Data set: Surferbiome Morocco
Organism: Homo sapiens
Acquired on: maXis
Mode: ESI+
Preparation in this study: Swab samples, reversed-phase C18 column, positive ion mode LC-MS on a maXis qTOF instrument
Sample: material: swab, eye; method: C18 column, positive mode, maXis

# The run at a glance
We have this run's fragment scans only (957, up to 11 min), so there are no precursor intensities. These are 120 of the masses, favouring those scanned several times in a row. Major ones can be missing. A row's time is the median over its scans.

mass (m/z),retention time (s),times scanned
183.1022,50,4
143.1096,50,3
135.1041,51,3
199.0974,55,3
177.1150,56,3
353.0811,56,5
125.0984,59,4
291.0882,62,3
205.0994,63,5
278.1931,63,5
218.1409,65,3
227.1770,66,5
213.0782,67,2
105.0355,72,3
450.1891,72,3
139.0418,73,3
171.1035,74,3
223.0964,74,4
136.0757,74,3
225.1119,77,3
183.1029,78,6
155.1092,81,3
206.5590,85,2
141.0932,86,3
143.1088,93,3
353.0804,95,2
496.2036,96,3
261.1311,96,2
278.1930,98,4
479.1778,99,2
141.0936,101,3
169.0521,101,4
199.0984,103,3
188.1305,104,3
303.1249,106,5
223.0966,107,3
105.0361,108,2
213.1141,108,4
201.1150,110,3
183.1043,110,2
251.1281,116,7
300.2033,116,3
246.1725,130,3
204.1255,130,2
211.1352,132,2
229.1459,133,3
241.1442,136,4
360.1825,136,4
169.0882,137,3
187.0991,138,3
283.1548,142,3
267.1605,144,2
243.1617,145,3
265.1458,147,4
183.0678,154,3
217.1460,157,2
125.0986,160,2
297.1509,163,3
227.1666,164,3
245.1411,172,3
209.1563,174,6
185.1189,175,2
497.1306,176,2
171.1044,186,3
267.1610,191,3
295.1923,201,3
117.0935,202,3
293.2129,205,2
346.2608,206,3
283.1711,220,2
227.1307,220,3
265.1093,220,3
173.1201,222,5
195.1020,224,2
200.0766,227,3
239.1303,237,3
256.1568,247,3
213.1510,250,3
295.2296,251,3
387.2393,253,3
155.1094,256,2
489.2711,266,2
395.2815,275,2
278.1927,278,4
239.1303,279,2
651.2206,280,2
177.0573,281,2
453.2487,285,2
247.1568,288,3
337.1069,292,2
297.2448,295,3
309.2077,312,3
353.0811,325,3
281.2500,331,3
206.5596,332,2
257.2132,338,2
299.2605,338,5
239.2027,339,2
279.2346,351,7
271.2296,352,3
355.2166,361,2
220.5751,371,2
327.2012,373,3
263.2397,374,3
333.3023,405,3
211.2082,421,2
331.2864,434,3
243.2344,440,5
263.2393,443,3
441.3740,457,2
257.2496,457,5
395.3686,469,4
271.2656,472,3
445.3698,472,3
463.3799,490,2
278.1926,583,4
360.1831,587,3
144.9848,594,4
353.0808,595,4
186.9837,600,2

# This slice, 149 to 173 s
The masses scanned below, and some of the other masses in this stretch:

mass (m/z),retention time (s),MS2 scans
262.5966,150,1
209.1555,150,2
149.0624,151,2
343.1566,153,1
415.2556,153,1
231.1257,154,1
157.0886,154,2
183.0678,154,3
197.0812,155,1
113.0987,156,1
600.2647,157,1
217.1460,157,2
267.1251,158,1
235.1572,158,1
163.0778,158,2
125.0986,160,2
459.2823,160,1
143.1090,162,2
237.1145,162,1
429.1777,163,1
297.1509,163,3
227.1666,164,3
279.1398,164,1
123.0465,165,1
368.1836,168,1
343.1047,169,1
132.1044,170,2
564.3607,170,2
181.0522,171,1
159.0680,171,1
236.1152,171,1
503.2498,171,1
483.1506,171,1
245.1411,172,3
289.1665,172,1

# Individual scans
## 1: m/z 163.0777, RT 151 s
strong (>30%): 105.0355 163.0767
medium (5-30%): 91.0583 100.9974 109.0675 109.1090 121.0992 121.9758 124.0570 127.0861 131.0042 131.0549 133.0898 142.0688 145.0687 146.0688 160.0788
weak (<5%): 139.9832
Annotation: Ion formula probably C10H11O2+. A better scan would help confirm this.

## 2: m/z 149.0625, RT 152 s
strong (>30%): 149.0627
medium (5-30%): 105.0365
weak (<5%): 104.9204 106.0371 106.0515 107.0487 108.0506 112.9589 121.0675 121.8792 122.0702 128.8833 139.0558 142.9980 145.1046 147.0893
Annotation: Precursor loses CO to 121.0675. No confident formula. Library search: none.

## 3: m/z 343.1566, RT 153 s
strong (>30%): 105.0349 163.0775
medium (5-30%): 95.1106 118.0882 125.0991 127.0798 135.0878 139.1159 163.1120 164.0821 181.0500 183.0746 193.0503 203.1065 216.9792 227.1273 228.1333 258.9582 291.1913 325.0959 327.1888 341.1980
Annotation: Tentatively Di(propylene glycol) dibenzoate, CC(COCC(C)OC(=O)c1ccccc1)OC(=O)c1ccccc1 (C20H22O5, [M+H]+). Likely class: Benzene and substituted derivatives.
Structure candidates for C20H22O5 [M+H]+, most likely first:
52% Di(propylene glycol) dibenzoate, CC(COCC(C)OC(=O)c1ccccc1)OC(=O)c1ccccc1
7% 3-(3-benzoyloxypropoxy)propyl benzoate, O=C(OCCCOCCCOC(=O)c1ccccc1)c1ccccc1
7% 2-(2-benzoyloxypropoxy)propyl benzoate, CC(COC(=O)c1ccccc1)OCC(C)OC(=O)c1ccccc1
3% 3-(2-benzoyloxypropoxy)propyl benzoate, CC(COCCCOC(=O)c1ccccc1)OC(=O)c1ccccc1
31% none of these
Peak formulas, by exact mass:
227.1273: C12H19O4+
203.1065: C13H15O2+
193.0503: C10H9O4+
181.0500: C9H9O4+
163.1120: C11H15O+
163.0775: C10H11O2+
105.0349: C7H5O+

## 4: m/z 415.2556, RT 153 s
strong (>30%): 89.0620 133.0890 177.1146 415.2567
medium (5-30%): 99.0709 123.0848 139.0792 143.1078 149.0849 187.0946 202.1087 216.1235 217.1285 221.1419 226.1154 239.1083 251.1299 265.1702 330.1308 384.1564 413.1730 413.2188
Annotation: Ion formula probably C18H39O10+. A better scan would help confirm this. Much of the strong signal is not assigned to this ion.

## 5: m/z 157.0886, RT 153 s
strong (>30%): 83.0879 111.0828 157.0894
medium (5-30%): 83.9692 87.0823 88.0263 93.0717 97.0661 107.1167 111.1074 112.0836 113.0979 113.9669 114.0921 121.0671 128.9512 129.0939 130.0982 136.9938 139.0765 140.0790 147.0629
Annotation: Precursor loses CO to 129.0939, CO2 to 113.0979, CH2O2 to 111.0828, C2H2O3 to 83.0879. Tentative formulas, best first: C8H13O3+, score 0.83. Under C8H13O3+: fragments: 139.0765 C8H11O2+, 121.0671 C8H9O+, 113.0979 C7H13O+, 111.0828 C7H11O+, 97.0661 C6H9O+, 93.0717 C7H9+, 87.0823 C5H11O+, 83.0879 C6H11+. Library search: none.

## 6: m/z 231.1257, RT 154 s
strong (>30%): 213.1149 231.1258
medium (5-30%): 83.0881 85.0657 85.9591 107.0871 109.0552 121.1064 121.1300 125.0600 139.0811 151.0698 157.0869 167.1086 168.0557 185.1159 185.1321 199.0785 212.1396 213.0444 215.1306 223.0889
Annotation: Precursor loses H2O to 213.1149, CH2O2 + H2O to 167.1086, C6H10O4 to 85.0657. By mass alone: 107.0871 C8H11+. No confident formula. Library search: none.

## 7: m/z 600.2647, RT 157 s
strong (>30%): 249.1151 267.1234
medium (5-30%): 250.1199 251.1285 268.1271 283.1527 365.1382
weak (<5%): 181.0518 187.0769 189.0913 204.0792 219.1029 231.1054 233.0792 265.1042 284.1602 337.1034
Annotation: Tentative: Lyoniresinol 9'-glucoside (C28H38O13, [M+NH4]+), COc1cc(C2c3c(cc(OC)c(O)c3OC)CC(CO)C2COC2OC(CO)C(O)C(O)C2O)cc(OC)c1O, or a close isomer. The spectrum does not separate it from COc1cc(C2c3c(cc(OC)c(O)c3OC)CC(COC3OC(CO)C(O)C(O)C3O)C2CO)cc(OC)c1O. (Lignan glycosides).
Peak formulas, by exact mass:
267.1234: C14H19O5+
251.1285: C14H19O4+
249.1151: C14H17O4+
231.1054: C14H15O3+
219.1029: C13H15O3+
189.0913: C12H13O2+
187.0769: C12H11O2+

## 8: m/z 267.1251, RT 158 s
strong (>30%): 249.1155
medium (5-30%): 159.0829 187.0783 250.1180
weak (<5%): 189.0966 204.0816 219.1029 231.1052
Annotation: Composition C14H19O5+; not identified further.
Peak formulas, by exact mass:
249.1155: C14H17O4+
231.1052: C14H15O3+
187.0783: C12H11O2+
159.0829: C11H11O+

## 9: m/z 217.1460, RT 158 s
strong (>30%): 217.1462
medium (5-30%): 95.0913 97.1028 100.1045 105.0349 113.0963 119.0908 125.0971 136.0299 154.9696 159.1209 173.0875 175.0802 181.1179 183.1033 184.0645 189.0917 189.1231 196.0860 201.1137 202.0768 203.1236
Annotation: Ion formula probably C11H21O4+. A better scan would help confirm this.

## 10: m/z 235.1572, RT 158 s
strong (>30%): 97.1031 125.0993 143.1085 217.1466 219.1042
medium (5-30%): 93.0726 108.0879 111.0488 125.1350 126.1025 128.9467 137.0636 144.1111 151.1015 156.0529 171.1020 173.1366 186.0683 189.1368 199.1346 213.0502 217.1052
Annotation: Ion formula probably C11H23O5+. A better scan would help confirm this.
Peak formulas, by exact mass:
217.1466: C11H21O4+
199.1346: C11H19O3+
171.1020: C9H15O3+
143.1085: C8H15O2+
125.1350: C9H17+
97.1031: C7H13+

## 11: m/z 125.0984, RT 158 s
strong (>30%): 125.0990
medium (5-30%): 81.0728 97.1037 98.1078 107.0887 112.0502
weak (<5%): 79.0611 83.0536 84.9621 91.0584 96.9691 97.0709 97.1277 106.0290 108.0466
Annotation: Precursor loses H2O to 107.0887, CO to 97.1037. By mass alone: 97.1037 C7H13+. No confident formula. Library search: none.

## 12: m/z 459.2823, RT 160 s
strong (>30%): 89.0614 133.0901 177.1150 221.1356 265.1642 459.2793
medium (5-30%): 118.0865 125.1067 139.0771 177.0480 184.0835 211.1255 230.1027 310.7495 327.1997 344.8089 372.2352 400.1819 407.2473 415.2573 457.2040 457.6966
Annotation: Composition C20H43O11+; not identified further.

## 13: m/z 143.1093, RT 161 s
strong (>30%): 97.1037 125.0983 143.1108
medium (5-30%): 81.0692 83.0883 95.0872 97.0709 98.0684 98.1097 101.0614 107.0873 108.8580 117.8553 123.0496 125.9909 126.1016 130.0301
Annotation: Precursor loses H2O to 125.0983, 2 H2O to 107.0873, CH2O2 to 97.1037, C2H4O2 to 83.0883. By mass alone: 97.1037 C7H13+, 95.0872 C7H11+. No confident formula. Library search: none.

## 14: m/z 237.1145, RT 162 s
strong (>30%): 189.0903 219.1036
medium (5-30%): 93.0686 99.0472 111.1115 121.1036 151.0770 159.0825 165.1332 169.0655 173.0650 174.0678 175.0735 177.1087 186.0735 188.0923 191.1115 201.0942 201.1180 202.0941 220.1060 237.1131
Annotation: Ion formula probably C13H17O4+.
Peak formulas, by exact mass:
237.1131: precursor
219.1036: C13H15O3+
201.0942: C13H13O2+
169.0655: C12H9O+
159.0825: C11H11O+
151.0770: C9H11O2+
121.1036: C9H13+

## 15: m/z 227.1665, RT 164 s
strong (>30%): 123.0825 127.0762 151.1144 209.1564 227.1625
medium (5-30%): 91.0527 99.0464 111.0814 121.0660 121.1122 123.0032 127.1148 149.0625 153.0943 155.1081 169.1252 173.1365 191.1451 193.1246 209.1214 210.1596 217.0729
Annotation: Composition C13H23O3+; not identified further.

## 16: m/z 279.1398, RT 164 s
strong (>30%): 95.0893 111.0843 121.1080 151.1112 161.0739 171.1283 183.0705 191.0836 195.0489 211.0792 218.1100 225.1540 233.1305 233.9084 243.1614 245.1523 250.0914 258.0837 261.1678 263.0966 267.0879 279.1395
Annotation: Ion formula probably C19H19O2+. A better scan would help confirm this. Much of the strong signal is not assigned to this ion.

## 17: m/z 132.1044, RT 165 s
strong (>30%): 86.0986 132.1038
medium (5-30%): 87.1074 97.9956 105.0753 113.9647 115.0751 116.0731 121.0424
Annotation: Precursor loses CH2O2 to 86.0986. By mass alone: 116.0731 C5H10NO2+, 86.0986 C5H12N+. No confident formula. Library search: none.

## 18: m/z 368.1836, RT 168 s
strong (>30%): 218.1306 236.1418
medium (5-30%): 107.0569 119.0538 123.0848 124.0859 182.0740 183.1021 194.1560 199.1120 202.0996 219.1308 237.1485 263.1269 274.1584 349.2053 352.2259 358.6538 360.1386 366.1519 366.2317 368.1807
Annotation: C17H26N3O6+; most likely C17H25N3O6 as [M+H]+. No structure assigned. Likely class: Pyrimidine nucleosides. A better scan would help confirm this.
Structure candidates for C17H25N3O6 [M+H]+, most likely first:
12% CCCCCC(O)c1cnc2ccn(C3OC(CO)C(O)C3O)c(=O)n12 (in silico)
88% none of these
Peak formulas, by exact mass:
368.1807: precursor
274.1584: C15H20N3O2+
263.1269: C10H19N2O6+
236.1418: C12H18N3O2+
218.1306: C12H16N3O+
202.0996: C11H12N3O+
194.1560: C12H20NO+
183.1021: C10H15O3+

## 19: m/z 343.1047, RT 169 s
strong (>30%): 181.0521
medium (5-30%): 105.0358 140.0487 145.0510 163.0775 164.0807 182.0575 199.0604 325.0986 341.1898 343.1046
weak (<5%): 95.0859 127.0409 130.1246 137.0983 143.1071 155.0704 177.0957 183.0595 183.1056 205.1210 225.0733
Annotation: Composition C15H19O9+; not identified further.
Peak formulas, by exact mass:
343.1046: precursor
199.0604: C9H11O5+
181.0521: C9H9O4+
163.0775: C10H11O2+
145.0510: C6H9O4+
143.1071: C8H15O2+
105.0358: C7H5O+
95.0859: C7H11+

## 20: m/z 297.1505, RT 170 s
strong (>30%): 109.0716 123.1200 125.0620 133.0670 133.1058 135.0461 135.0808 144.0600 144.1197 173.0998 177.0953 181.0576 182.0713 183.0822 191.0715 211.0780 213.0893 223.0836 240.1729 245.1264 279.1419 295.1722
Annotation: Ion formula probably C19H21O3+. Much of the strong signal is not assigned to this ion.

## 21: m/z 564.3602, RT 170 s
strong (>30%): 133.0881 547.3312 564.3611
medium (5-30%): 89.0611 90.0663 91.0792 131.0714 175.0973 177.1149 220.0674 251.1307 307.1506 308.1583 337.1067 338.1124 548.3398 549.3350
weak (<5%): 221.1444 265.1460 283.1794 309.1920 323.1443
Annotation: Likely dodecaethylene glycol, OCCOCCOCCOCCOCCOCCOCCOCCOCCOCCOCCOCCO (C24H50O13, [M+NH4]+).
Structure candidates for C24H50O13 [M+NH4]+, most likely first:
83% dodecaethylene glycol, OCCOCCOCCOCCOCCOCCOCCOCCOCCOCCOCCOCCO
17% none of these
Peak formulas, by exact mass:
564.3611: precursor
547.3312: C24H51O13+
309.1920: C14H29O7+
283.1794: C12H27O7+
265.1460: C15H21O4+
251.1307: C14H19O4+
177.1149: C8H17O4+
175.0973: C8H15O4+
133.0881: C6H13O3+
131.0714: C6H11O3+
89.0611: C4H9O2+

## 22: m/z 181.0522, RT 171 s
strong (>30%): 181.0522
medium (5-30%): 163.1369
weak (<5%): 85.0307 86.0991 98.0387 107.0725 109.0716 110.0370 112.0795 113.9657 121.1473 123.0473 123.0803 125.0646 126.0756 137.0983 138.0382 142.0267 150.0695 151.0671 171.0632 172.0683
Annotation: Ion formula probably C9H9O4+. A better scan would help confirm this.

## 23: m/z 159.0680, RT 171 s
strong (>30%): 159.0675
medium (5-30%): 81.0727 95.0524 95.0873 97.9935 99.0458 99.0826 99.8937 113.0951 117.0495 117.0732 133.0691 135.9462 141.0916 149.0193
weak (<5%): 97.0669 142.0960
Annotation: Precursor loses C2H4O2 to 99.0458, CH2O2 + H2O to 95.0524. By mass alone: 99.0826 C6H11O+. No confident formula. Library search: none.

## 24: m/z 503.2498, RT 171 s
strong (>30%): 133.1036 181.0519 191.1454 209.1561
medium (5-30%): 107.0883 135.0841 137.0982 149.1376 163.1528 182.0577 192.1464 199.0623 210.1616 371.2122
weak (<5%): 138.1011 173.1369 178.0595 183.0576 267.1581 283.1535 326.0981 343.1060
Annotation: C24H39O11+; most likely C24H38O11 as [M+H]+. No structure assigned. Likely class: Fatty Acyls.
Structure candidates for C24H38O11 [M+H]+, most likely first:
16% CC1=C(C=CC(C)OC2OC(COC3OCC(O)C(O)C3O)C(O)C(O)C2O)C(C)(C)CC(=O)C1
84% none of these
Peak formulas, by exact mass:
371.2122: C19H31O7+
343.1060: C15H19O9+
209.1561: C13H21O2+
199.0623: C9H11O5+
191.1454: C13H19O+
181.0519: C9H9O4+
137.0982: C9H13O+
133.1036: C10H13+

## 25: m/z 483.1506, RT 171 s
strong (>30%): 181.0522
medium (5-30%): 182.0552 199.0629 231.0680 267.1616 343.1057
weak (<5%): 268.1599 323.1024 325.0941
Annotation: Tentatively 4-Hydroxy-2-methoxyphenol 1-O-(6-O-syringoyl)glucoside, COc1cc(O)ccc1OC1OC(COC(=O)c2cc(OC)c(O)c(OC)c2)C(O)C(O)C1O or a related isomer (C22H26O12, [M+H]+). Likely class: Tannins.
Structure candidates for C22H26O12 [M+H]+, most likely first:
20% 4-Hydroxy-2-methoxyphenol 1-O-(6-O-syringoyl)glucoside, COc1cc(O)ccc1OC1OC(COC(=O)c2cc(OC)c(O)c(OC)c2)C(O)C(O)C1O
11% COc1cc(OC2OC(COC(=O)c3cc(OC)c(O)c(OC)c3)C(O)C(O)C2O)ccc1O
69% none of these
Peak formulas, by exact mass:
343.1057: C15H19O9+
267.1616: C15H23O4+
231.0680: C13H11O4+
199.0629: C9H11O5+
181.0522: C9H9O4+

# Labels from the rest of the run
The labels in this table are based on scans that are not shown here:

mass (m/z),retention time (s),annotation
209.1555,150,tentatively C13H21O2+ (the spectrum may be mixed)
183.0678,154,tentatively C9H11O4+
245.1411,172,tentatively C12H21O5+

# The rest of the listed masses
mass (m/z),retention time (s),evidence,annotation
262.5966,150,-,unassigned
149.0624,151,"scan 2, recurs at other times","unassigned (perhaps background, or a peak's tail)"
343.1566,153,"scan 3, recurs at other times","tentatively Di(propylene glycol) dibenzoate, C20H22O5 [M+H]+, usually a lab contaminant (perhaps background, or a peak's tail)"
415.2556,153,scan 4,"tentatively C18H39O10+ (the spectrum may be mixed), in a PEG-type series, so probably a contaminant"
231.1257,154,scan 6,unassigned
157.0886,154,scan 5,unassigned
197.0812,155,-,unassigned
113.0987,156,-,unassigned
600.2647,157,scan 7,"tentatively Lyoniresinol 9'-glucoside or an isomer, C28H38O13 [M+NH4]+"
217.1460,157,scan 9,tentatively C11H21O4+
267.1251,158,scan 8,C14H19O5+
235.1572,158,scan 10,tentatively C11H23O5+
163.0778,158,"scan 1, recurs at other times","tentatively C10H11O2+ (perhaps background, or a peak's tail)"
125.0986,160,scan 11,unassigned
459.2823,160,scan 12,"probably C20H43O11+, in a PEG-type series, so probably a contaminant"
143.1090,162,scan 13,unassigned
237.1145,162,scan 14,tentatively C13H17O4+
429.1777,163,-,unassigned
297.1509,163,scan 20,tentatively C19H21O3+ (the spectrum may be mixed)
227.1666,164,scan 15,probably C13H23O3+
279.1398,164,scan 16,tentatively C19H19O2+ (the spectrum may be mixed)
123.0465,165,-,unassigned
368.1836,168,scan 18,probably C17H25N3O6 [M+H]+
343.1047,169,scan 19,C15H19O9+
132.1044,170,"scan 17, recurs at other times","unassigned (perhaps background, or a peak's tail)"
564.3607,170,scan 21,"likely dodecaethylene glycol, C24H50O13 [M+NH4]+, usually a lab contaminant"
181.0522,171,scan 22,tentatively C9H9O4+
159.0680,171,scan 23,unassigned
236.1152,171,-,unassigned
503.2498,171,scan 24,probably C24H38O11 [M+H]+
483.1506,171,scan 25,"tentatively 4-Hydroxy-2-methoxyphenol 1-O-(6-O-syringoyl)glucoside or an isomer, C22H26O12 [M+H]+"
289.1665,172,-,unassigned